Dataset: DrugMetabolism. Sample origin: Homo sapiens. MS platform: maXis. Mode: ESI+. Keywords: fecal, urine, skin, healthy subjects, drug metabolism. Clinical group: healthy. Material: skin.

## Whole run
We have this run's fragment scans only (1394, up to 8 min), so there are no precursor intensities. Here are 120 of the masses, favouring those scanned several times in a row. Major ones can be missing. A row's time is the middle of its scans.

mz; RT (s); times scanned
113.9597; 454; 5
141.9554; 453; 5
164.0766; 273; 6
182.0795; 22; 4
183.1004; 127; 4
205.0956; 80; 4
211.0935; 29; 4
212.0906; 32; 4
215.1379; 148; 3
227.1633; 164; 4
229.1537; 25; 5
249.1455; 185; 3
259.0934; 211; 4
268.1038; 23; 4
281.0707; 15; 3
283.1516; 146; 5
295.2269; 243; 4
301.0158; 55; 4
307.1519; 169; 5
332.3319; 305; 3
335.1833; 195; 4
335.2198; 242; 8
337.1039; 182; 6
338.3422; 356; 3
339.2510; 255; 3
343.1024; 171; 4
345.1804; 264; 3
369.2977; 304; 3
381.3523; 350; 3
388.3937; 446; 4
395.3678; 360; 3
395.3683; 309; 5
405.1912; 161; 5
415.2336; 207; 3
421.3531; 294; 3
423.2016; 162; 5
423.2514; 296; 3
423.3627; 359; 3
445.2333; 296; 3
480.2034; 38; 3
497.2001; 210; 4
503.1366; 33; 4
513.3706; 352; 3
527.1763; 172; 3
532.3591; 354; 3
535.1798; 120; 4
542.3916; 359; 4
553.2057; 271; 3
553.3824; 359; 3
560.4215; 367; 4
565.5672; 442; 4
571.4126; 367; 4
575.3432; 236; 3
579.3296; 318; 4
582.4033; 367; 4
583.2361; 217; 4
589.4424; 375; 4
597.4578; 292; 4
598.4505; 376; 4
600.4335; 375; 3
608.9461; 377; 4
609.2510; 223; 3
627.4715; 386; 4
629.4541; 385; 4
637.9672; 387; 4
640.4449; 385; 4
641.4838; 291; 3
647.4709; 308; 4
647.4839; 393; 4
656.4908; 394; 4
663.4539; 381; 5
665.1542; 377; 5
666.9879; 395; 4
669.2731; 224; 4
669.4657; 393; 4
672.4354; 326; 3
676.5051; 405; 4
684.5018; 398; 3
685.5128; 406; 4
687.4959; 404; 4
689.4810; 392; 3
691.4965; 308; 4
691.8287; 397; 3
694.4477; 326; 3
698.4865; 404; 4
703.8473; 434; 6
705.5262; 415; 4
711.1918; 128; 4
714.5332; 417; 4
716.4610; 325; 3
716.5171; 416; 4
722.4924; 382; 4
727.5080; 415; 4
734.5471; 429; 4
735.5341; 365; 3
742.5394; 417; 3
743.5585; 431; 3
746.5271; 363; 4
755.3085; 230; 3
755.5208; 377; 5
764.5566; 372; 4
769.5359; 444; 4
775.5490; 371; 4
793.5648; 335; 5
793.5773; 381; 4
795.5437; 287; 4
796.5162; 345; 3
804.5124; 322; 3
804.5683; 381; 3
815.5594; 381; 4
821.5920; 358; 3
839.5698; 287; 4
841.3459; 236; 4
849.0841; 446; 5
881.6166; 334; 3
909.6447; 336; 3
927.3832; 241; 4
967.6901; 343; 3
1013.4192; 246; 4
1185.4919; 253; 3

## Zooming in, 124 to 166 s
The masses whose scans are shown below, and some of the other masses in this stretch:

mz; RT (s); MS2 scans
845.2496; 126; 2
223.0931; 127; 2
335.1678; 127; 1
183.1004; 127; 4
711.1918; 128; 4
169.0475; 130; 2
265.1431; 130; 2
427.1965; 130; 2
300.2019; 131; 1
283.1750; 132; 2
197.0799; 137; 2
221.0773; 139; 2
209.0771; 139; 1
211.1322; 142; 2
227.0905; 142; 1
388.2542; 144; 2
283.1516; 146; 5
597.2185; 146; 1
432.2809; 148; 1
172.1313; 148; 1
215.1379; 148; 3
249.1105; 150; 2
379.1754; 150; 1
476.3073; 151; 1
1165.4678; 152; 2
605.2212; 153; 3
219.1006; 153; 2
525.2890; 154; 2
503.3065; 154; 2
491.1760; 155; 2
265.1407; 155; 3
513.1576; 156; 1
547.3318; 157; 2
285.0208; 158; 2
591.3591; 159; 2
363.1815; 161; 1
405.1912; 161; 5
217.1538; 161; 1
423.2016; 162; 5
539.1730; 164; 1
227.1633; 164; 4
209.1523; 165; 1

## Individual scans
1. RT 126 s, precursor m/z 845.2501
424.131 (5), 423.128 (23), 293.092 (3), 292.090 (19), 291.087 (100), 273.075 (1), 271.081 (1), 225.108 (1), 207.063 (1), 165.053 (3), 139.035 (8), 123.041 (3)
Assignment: Ion formula C40H45O20+; adduct and structure open. Confidence 0.94. Likely class: Flavonoids.
Fragment ions: 291.087: C15H15O6+

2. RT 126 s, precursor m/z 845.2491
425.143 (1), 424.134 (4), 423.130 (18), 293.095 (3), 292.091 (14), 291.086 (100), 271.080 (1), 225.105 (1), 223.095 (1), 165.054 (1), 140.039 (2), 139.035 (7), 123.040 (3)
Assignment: Ion formula C40H45O20+; adduct and structure open. Confidence 0.94. Likely class: Flavonoids.
Fragment ions: 291.086: C15H15O6+

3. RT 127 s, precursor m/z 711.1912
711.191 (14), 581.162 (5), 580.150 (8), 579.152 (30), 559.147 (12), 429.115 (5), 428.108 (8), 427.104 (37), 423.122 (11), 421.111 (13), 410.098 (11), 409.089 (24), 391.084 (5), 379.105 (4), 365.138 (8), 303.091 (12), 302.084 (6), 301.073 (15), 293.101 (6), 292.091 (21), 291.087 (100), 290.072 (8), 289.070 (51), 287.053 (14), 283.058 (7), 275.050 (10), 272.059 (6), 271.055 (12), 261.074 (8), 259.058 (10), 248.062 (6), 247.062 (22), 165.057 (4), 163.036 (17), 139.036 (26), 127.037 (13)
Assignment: C35H35O16+; most likely C35H34O16 as [M+H]+. No structure assigned. Confidence 0.98. Likely class: Flavonoids.
Possible structures for C35H34O16 [M+H]+ (probability): Oc1cc(O)c2c(c1)OC(c1ccc(O)c(O)c1)C(OC1OCC(O)C(O)C1O)C2c1c(O)cc(O)c2c1OC(c1ccc(O)c(O)c1)C(O)C2 (in silico) (0.09); Oc1cc(O)c2c(c1)OC(c1ccc(O)c(O)c1)C(O)C2c1c(OC2OCC(O)C(O)C2O)cc(O)c2c1OC(c1ccc(O)c(O)c1)C(O)C2 (0.07); not listed (0.84)
Fragment ions: 127.037: C6H7O3+; 247.062: C6H15O10+; 259.058: C14H11O5+; 261.074: C14H13O5+; 283.058: C16H11O5+; 287.053: C15H11O6+; 289.070: C15H13O6+; 291.087: C15H15O6+; 293.101: C15H17O6+; 301.073: C9H17O11+; 303.091: C9H19O11+; 365.138: C22H21O5+; 379.105: C11H23O14+; 391.084: C15H19O12+; 409.089: C22H17O8+; 421.111: C20H21O10+; 423.122: C27H19O5+; 429.115: C22H21O9+; 559.147: C27H27O13+; 579.152: C30H27O12+; 581.162: C30H29O12+; 711.191: precursor

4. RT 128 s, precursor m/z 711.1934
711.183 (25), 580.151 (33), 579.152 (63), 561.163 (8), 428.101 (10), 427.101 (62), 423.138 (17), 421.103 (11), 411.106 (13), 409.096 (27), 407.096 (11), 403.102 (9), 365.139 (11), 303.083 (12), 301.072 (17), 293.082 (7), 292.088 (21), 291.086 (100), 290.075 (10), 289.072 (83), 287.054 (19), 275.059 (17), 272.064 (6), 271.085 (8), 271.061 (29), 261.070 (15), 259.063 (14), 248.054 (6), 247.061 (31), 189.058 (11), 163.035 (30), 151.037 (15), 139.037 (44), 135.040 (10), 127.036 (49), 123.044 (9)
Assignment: C35H35O16+; most likely C35H34O16 as [M+H]+. No structure assigned. Confidence 0.97. Likely class: Flavonoids.
Possible structures for C35H34O16 [M+H]+ (probability): Oc1cc(O)c2c(c1)OC(c1ccc(O)c(O)c1)C(OC1OCC(O)C(O)C1O)C2c1c(O)cc(O)c2c1OC(c1ccc(O)c(O)c1)C(O)C2 (in silico) (0.09); Oc1cc(O)c2c(c1)OC(c1ccc(O)c(O)c1)C(O)C2c1c(OC2OCC(O)C(O)C2O)cc(O)c2c1OC(c1ccc(O)c(O)c1)C(O)C2 (0.07); not listed (0.84)
Fragment ions: 123.044: C7H7O2+; 139.037: C7H7O3+; 151.037: C8H7O3+; 247.061: C13H11O5+; 259.063: C7H15O10+; 271.061: C15H11O5+; 275.059: C7H15O11+; 287.054: C15H11O6+; 291.086: C15H15O6+; 293.082: C18H13O4+; 301.072: C16H13O6+; 303.083: C16H15O6+; 407.096: C19H19O10+; 409.096: C15H21O13+; 411.106: C22H19O8+; 421.103: C27H17O5+; 423.138: C24H23O7+; 427.101: C22H19O9+; 561.163: C27H29O13+; 579.152: C30H27O12+; 711.183: precursor

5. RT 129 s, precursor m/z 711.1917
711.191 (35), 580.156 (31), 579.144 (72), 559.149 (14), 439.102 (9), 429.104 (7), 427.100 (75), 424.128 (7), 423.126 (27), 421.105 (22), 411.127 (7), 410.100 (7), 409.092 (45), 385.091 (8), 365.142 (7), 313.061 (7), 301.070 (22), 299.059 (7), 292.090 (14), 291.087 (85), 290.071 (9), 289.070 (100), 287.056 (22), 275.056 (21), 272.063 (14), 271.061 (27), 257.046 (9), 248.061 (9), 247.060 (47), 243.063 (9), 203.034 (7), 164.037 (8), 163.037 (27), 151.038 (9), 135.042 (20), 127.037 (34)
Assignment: C35H35O16+; most likely C35H34O16 as [M+H]+. No structure assigned. Confidence 0.97. Likely class: Flavonoids.
Possible structures for C35H34O16 [M+H]+ (probability): Oc1cc(O)c2c(c1)OC(c1ccc(O)c(O)c1)C(OC1OCC(O)C(O)C1O)C2c1c(O)cc(O)c2c1OC(c1ccc(O)c(O)c1)C(O)C2 (in silico) (0.09); Oc1cc(O)c2c(c1)OC(c1ccc(O)c(O)c1)C(O)C2c1c(OC2OCC(O)C(O)C2O)cc(O)c2c1OC(c1ccc(O)c(O)c1)C(O)C2 (0.07); not listed (0.84)
Fragment ions: 127.037: C6H7O3+; 151.038: C8H7O3+; 163.037: C9H7O3+; 203.034: C11H7O4+; 243.063: C14H11O4+; 247.060: C13H11O5+; 257.046: C14H9O5+; 271.061: C15H11O5+; 275.056: C14H11O6+; 287.056: C15H11O6+; 289.070: C15H13O6+; 291.087: C15H15O6+; 299.059: C9H15O11+; 301.070: C16H13O6+; 365.142: C15H25O10+; 385.091: C20H17O8+; 411.127: C19H23O10+; 421.105: C27H17O5+; 423.126: C20H23O10+; 427.100: C22H19O9+; 579.144: C30H27O12+; 711.191: precursor

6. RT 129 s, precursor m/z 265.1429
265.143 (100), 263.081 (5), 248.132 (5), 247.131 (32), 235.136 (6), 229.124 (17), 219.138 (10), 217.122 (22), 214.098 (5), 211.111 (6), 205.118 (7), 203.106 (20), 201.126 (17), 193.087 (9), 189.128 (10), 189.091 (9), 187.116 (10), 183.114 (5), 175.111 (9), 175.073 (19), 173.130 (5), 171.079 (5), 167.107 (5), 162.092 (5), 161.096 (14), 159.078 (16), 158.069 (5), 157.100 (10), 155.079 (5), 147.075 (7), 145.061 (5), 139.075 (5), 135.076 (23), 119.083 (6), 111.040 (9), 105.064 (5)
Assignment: Ion formula C15H21O4+; adduct and structure open. Confidence 1.00.
Possible structures for C15H20O4 [M+H]+ (probability): Michelenolide, C=C1C(=O)OC2C1CCC1(C)OC1CCC1(C)OC21 (0.14); C=C1C(=O)OC2C1CC(O)C(C)=CCCC1(C)OC21 (0.07); C=C1C(=O)OC2C1CC(O)C(C)C=CCC1(C)OC21 (0.03); not listed (0.76)
Fragment ions: 139.075: C8H11O2+; 157.100: C12H13+; 159.078: C11H11O+; 161.096: C11H13O+; 167.107: C10H15O2+ (C5H6O2 lost); 171.079: C12H11O+; 175.073: C11H11O2+ (C4H10O2 lost); 175.111: C12H15O+ (C3H6O3 lost); 183.114: C14H15+; 189.091: C12H13O2+ (C3H8O2 lost); 189.128: C13H17O+ (C2H4O3 lost); 201.126: C14H17O+ (CH2O2 + H2O lost); 203.106: C13H15O2+ (C2H6O2 lost); 211.111: C15H15O+ (3 H2O lost); 217.122: C14H17O2+ (CH4O2 lost); 219.138: C14H19O2+ (CH2O2 lost); 229.124: C15H17O2+ (2 H2O lost); 247.131: C15H19O3+ (H2O lost); 265.143: precursor

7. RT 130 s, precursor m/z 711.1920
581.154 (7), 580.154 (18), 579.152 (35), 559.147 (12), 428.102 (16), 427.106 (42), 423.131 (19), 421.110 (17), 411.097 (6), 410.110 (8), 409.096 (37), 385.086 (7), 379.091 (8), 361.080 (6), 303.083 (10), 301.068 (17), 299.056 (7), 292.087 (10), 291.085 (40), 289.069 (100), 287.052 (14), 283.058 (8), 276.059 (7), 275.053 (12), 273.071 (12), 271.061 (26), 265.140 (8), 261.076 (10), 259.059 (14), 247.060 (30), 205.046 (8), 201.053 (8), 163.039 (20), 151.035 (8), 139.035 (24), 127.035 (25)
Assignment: C35H35O16+; most likely C35H34O16 as [M+H]+. No structure assigned. Confidence 0.96. Likely class: Flavonoids.
Possible structures for C35H34O16 [M+H]+ (probability): Oc1cc(O)c2c(c1)OC(c1ccc(O)c(O)c1)C(OC1OCC(O)C(O)C1O)C2c1c(O)cc(O)c2c1OC(c1ccc(O)c(O)c1)C(O)C2 (in silico) (0.09); Oc1cc(O)c2c(c1)OC(c1ccc(O)c(O)c1)C(O)C2c1c(OC2OCC(O)C(O)C2O)cc(O)c2c1OC(c1ccc(O)c(O)c1)C(O)C2 (0.07); not listed (0.84)
Fragment ions: 163.039: C9H7O3+; 201.053: C12H9O3+; 247.060: C13H11O5+; 259.059: C14H11O5+; 261.076: C14H13O5+; 265.140: C15H21O4+; 271.061: C15H11O5+; 275.053: C14H11O6+; 283.058: C16H11O5+; 287.052: C15H11O6+; 289.069: C15H13O6+; 291.085: C15H15O6+; 299.056: C16H11O6+; 301.068: C16H13O6+; 303.083: C16H15O6+; 379.091: C25H15O4+; 409.096: C15H21O13+; 411.097: C11H23O16+; 421.110: C20H21O10+; 427.106: C15H23O14+; 559.147: C27H27O13+; 579.152: C30H27O12+

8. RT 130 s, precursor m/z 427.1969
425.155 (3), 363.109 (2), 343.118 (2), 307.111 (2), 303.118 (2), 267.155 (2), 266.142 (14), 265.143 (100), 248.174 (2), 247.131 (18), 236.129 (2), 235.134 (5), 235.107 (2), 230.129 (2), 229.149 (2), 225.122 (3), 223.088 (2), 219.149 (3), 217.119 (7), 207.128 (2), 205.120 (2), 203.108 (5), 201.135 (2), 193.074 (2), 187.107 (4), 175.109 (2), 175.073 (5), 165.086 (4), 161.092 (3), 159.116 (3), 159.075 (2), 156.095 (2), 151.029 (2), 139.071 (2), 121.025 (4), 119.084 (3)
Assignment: C21H31O9+; most likely C21H30O9 as [M+H]+. No structure assigned. Confidence 0.91.
Fragment ions: 175.073: C11H11O2+; 217.119: C14H17O2+; 235.134: C14H19O3+; 247.131: C15H19O3+; 265.143: C15H21O4+

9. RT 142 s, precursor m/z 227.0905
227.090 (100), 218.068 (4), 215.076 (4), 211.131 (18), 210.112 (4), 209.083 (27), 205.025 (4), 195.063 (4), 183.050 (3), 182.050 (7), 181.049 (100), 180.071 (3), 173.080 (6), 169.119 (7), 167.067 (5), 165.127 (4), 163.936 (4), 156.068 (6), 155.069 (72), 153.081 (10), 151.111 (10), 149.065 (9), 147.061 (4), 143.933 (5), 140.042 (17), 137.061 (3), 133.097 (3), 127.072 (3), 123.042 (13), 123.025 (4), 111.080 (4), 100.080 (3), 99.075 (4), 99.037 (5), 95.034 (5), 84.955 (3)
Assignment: C11H15O5+; most likely C11H14O5 as [M+H]+. No structure assigned. Confidence 0.95. Likely class: Organooxygen compounds.
Possible structures for C11H14O5 [M+H]+ (probability): COc1cc(C(=O)CCO)cc(OC)c1O (0.33); 3-hydroxy-1-(2-hydroxy-4,5-dimethoxyphenyl)propan-1-one, COc1cc(O)c(C(=O)CCO)cc1OC (0.15); 3-hydroxy-1-(3-hydroxy-4,5-dimethoxyphenyl)propan-1-one, COc1cc(C(=O)CCO)cc(O)c1OC (0.06); 3-hydroxy-1-(2-hydroxy-4,6-dimethoxyphenyl)propan-1-one, COc1cc(O)c(C(=O)CCO)c(OC)c1 (0.03); not listed (0.43)
Fragment ions: 95.034: C2H7O4+; 111.080: C7H11O+; 123.042: C7H7O2+; 155.069: C8H11O3+ (C3H4O2 lost); 173.080: C8H13O4+ (C3H2O lost); 181.049: C9H9O4+ (C2H6O lost); 227.090: precursor

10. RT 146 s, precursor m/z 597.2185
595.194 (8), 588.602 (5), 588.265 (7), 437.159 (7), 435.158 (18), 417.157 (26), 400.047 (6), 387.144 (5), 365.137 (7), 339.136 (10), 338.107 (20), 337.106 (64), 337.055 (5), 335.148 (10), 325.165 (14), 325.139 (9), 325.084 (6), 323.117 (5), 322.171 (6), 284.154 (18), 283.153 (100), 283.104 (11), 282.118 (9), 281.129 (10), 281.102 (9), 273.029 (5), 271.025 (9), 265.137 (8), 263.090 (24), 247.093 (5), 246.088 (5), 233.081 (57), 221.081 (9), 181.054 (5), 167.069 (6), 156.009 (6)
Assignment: C28H37O14+; most likely C28H36O14 as [M+H]+. No structure assigned. This scan alone may not settle the call. Confidence 0.87.
Fragment ions: 167.069: C9H11O3+; 221.081: C12H13O4+; 233.081: C13H13O4+; 247.093: C14H15O4+; 263.090: C14H15O5+; 281.102: C14H17O6+; 281.129: C22H17+; 283.153: C15H23O5+; 325.084: C22H13O3+; 325.139: C20H21O4+; 325.165: C17H25O6+; 335.148: C18H23O6+; 337.055: C15H13O9+; 417.157: C15H29O13+; 437.159: C25H25O7+

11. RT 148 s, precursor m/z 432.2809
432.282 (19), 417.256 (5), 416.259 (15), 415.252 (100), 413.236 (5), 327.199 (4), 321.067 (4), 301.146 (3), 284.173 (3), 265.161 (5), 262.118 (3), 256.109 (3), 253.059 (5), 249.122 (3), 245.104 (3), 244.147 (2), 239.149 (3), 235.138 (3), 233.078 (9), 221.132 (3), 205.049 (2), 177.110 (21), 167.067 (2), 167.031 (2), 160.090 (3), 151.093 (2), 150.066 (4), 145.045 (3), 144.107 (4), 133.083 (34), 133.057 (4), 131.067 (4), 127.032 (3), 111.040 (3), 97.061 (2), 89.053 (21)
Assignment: Ion formula C18H42NO10+; adduct and structure open. This ion alone may not settle the call. Confidence 0.93.
Fragment ions: 177.110: C8H17O4+; 415.252: C18H39O10+ (NH3 lost); 432.282: precursor

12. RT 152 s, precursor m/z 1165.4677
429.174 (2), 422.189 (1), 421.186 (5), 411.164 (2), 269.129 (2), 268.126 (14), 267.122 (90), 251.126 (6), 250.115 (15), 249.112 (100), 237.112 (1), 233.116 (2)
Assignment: Ion formula C56H77O26+; adduct and structure open. Confidence 1.00. Likely class: Lignan glycosides.
Fragment ions: 249.112: C14H17O4+; 251.126: C14H19O4+; 267.122: C14H19O5+

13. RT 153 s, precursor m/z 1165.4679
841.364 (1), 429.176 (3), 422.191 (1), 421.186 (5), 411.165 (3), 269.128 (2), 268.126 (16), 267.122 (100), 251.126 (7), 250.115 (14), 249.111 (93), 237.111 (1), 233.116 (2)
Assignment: Ion formula C56H77O26+; adduct and structure open. Confidence 1.00. Likely class: Lignan glycosides.
Fragment ions: 249.111: C14H17O4+; 251.126: C14H19O4+; 267.122: C14H19O5+

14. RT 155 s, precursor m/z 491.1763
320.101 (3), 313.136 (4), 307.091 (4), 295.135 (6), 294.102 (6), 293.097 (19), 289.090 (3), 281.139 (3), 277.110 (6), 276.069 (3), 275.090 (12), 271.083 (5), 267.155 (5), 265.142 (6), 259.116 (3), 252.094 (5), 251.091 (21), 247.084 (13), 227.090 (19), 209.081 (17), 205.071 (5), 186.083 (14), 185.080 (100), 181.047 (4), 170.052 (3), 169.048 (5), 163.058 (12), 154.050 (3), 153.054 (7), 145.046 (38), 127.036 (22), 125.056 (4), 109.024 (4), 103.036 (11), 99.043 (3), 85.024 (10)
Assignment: C21H31O13+; most likely C21H30O13 as [M+H]+. No structure assigned. Confidence 0.96.
Possible structures for C21H30O13 [M+H]+ (probability): COc1cc(OC2OC(COC(=O)CC(C)(O)CC(=O)O)C(O)C(O)C2O)cc(OC)c1OC (in silico) (0.15); not listed (0.85)
Fragment ions: 153.054: C8H9O3+; 163.058: C6H11O5+; 169.048: C8H9O4+; 185.080: C9H13O4+; 205.071: C8H13O6+; 209.081: C11H13O4+; 227.090: C11H15O5+; 251.091: C13H15O5+; 265.142: C15H21O4+; 271.083: C12H15O7+; 295.135: C12H23O8+

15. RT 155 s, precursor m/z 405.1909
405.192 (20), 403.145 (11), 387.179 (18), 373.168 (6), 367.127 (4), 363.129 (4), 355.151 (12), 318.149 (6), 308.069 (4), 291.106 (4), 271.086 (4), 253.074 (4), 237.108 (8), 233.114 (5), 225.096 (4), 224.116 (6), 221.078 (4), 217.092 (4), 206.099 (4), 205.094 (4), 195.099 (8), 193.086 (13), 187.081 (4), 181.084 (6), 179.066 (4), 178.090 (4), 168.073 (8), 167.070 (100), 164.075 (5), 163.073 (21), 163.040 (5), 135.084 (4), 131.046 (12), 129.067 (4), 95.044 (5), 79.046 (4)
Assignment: Ion formula C22H29O7+; adduct and structure open. Confidence 0.96.
Possible structures for C22H28O7 [M+H]+ (probability): COc1cc(CCC(=O)CC(O)CCc2cc(OC)c(O)c(OC)c2)ccc1O (0.13); COc1cc(CCC(=O)c2c(O)cc(O)c(CCC(C)C)c2O)cc(OC)c1O (0.03); not listed (0.84)
Fragment ions: 167.070: C9H11O3+; 181.084: C10H13O3+; 193.086: C11H13O3+; 195.099: C11H15O3+; 225.096: C8H17O7+; 233.114: C14H17O3+; 355.151: C21H23O5+; 387.179: C22H27O6+ (H2O lost); 405.192: precursor

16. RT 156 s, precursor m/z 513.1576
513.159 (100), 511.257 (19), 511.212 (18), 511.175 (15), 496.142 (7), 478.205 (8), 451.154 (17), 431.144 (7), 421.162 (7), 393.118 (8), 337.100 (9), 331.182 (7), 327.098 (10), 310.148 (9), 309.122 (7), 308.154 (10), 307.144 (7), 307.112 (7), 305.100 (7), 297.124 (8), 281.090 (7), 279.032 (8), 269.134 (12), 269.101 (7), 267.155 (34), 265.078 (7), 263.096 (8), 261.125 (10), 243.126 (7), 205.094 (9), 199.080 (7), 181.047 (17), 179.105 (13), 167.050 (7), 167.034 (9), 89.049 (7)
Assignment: Appears at about the same time as scan 14, and the two masses fit one molecule, C21H30O13, as [M+H]+ there and [M+Na]+ here. The ion is then C21H30NaO13+.
Fragment ions: 167.034: C8H7O4+; 167.050: C12H7O+; 199.080: C6H15O7+; 307.112: C14H20NaO6+; 451.154: C20H28NaO10+ (CH2O3 lost); 513.159: precursor

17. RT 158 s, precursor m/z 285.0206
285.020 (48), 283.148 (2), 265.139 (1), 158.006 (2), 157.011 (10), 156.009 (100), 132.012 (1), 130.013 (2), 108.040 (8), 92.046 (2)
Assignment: [M+H]+ of C10H9ClN4O2S: Sulfachloropyridazine, Nc1ccc(S(=O)(=O)Nc2ccc(Cl)nn2)cc1. Confidence 0.90. Likely class: Benzene and substituted derivatives.
Possible structures for C10H9ClN4O2S [M+H]+ (probability): Sulfachloropyridazine, Nc1ccc(S(=O)(=O)Nc2ccc(Cl)nn2)cc1 (0.90); Sulfaclozine, Nc1ccc(S(=O)(=O)Nc2cncc(Cl)n2)cc1 (0.04); not listed (0.06)

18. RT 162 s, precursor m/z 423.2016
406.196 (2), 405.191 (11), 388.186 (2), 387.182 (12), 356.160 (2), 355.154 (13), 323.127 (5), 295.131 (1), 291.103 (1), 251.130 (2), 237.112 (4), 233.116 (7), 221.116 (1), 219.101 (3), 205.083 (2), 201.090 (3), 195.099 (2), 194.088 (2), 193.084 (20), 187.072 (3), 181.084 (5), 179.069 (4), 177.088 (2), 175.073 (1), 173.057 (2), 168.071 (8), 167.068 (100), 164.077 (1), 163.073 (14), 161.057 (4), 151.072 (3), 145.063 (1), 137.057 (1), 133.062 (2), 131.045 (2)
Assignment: [M+H]+ of C22H30O8; best candidate, uncertain: 5,5'-Dimethoxysecoisolariciresinol, COc1cc(CC(CO)C(CO)Cc2cc(OC)c(O)c(OC)c2)cc(OC)c1O. Confidence 0.58. Likely class: Dibenzylbutane lignans.
Possible structures for C22H30O8 [M+H]+ (probability): 5,5'-Dimethoxysecoisolariciresinol, COc1cc(CC(CO)C(CO)Cc2cc(OC)c(O)c(OC)c2)cc(OC)c1O (0.58); not listed (0.42)
Fragment ions: 163.073: C10H11O2+; 167.068: C9H11O3+; 181.084: C10H13O3+; 193.084: C11H13O3+; 233.116: C14H17O3+; 237.112: C13H17O4+; 323.127: C20H19O4+; 355.154: C21H23O5+; 387.182: C22H27O6+ (2 H2O lost); 405.191: C22H29O7+ (H2O lost)

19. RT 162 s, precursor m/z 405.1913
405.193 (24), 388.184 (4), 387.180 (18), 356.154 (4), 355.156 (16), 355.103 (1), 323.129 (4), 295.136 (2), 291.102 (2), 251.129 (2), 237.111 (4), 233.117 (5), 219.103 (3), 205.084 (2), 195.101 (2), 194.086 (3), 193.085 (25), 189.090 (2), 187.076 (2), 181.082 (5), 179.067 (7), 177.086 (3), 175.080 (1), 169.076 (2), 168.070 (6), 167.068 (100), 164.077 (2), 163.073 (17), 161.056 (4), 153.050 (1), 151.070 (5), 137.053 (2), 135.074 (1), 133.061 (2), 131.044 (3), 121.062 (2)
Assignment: Appears at about the same time as scan 18, and together they fit one molecule, C22H30O8, as [M+H]+ there and [M+H-H2O]+ here. The ion is then C22H29O7+.
Fragment ions: 163.073: C10H11O2+; 167.068: C9H11O3+; 193.085: C11H13O3+; 233.117: C14H17O3+; 237.111: C13H17O4+; 355.156: C21H23O5+; 387.180: C22H27O6+ (H2O lost); 405.193: precursor

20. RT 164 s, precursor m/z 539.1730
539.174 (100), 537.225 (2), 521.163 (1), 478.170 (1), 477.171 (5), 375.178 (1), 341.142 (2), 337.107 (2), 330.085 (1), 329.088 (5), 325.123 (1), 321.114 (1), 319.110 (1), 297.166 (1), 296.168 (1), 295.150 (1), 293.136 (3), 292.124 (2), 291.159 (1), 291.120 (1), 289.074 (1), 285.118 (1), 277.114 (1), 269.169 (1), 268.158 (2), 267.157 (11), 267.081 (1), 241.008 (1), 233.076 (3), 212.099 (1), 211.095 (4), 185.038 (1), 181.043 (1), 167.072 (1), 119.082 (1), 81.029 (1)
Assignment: Best ion formula, uncertain: C23H32NaO13+. Confidence 0.60.
Fragment ions: 211.095: C11H15O4+; 233.076: C11H14NaO4+; 241.008: C11H6NaO5+; 269.169: C13H26NaO4+; 285.118: C10H21O9+; 289.074: C8H17O11+; 291.159: C17H23O4+; 329.088: C14H17O9+; 341.142: C13H25O10+; 477.171: C22H30NaO10+ (CH2O3 lost); 521.163: C23H30NaO12+ (H2O lost); 539.174: precursor

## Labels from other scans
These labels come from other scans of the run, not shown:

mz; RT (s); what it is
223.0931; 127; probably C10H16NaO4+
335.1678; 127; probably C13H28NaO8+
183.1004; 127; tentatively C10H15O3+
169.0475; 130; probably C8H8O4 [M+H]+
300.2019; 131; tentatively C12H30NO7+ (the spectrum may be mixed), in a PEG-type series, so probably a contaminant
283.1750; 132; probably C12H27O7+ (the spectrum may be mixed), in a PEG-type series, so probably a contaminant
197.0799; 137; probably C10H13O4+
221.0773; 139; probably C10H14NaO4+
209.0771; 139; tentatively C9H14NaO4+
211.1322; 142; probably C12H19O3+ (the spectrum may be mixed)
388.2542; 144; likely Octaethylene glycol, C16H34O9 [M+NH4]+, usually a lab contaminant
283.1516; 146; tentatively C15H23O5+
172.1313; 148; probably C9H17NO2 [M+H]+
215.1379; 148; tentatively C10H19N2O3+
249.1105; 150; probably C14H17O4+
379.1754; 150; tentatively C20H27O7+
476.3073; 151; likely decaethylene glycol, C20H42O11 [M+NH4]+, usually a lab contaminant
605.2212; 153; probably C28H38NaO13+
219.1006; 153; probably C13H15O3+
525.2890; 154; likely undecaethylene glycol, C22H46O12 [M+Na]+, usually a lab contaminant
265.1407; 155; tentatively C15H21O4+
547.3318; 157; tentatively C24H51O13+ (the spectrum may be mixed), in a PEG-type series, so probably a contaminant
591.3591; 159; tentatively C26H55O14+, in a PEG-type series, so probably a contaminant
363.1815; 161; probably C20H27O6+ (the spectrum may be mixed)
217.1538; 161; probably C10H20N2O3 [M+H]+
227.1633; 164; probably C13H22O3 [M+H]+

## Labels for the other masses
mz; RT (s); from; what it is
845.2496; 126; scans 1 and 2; C40H45O20+
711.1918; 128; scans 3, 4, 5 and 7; probably C35H34O16 [M+H]+
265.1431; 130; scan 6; C15H21O4+
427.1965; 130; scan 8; probably C21H30O9 [M+H]+
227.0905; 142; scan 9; probably C11H14O5 [M+H]+
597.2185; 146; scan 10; probably C28H36O14 [M+H]+
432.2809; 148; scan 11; probably C18H42NO10+, in a PEG-type series, so probably a contaminant
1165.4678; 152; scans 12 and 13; C56H77O26+
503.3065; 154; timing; probably [M+H]+ of the molecule that gives 525.2890 (likely undecaethylene glycol), usually a lab contaminant
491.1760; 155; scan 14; probably C21H30O13 [M+H]+
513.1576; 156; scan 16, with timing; probably [M+Na]+ of the molecule that gives 491.1760 (C21H30O13)
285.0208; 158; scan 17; Sulfachloropyridazine, C10H9ClN4O2S [M+H]+, often an added standard
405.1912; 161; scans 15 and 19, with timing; probably [M+H-H2O]+ of the molecule that gives 423.2016 (tentatively 5,5'-Dimethoxysecoisolariciresinol)
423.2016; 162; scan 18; tentatively 5,5'-Dimethoxysecoisolariciresinol, C22H30O8 [M+H]+
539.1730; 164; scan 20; tentatively C23H32NaO13+
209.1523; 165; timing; probably [M+H-H2O]+ of the molecule that gives 227.1633 (C13H22O3)

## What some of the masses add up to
- At 154 s, 2 masses probably come from one molecule, likely undecaethylene glycol (C22H46O12), usually a lab contaminant: 525.2890 [M+Na]+ and 503.3065 [M+H]+.
- At 155 s, 2 masses probably come from one molecule, C21H30O13: 491.1760 [M+H]+ and 513.1576 [M+Na]+.
- At 162 s, 2 masses probably come from one molecule, tentatively 5,5'-Dimethoxysecoisolariciresinol (C22H30O8): 423.2016 [M+H]+ and 405.1912 [M+H-H2O]+.
- At 164 s, 2 masses probably come from one molecule, C13H22O3: 227.1633 [M+H]+ and 209.1523 [M+H-H2O]+.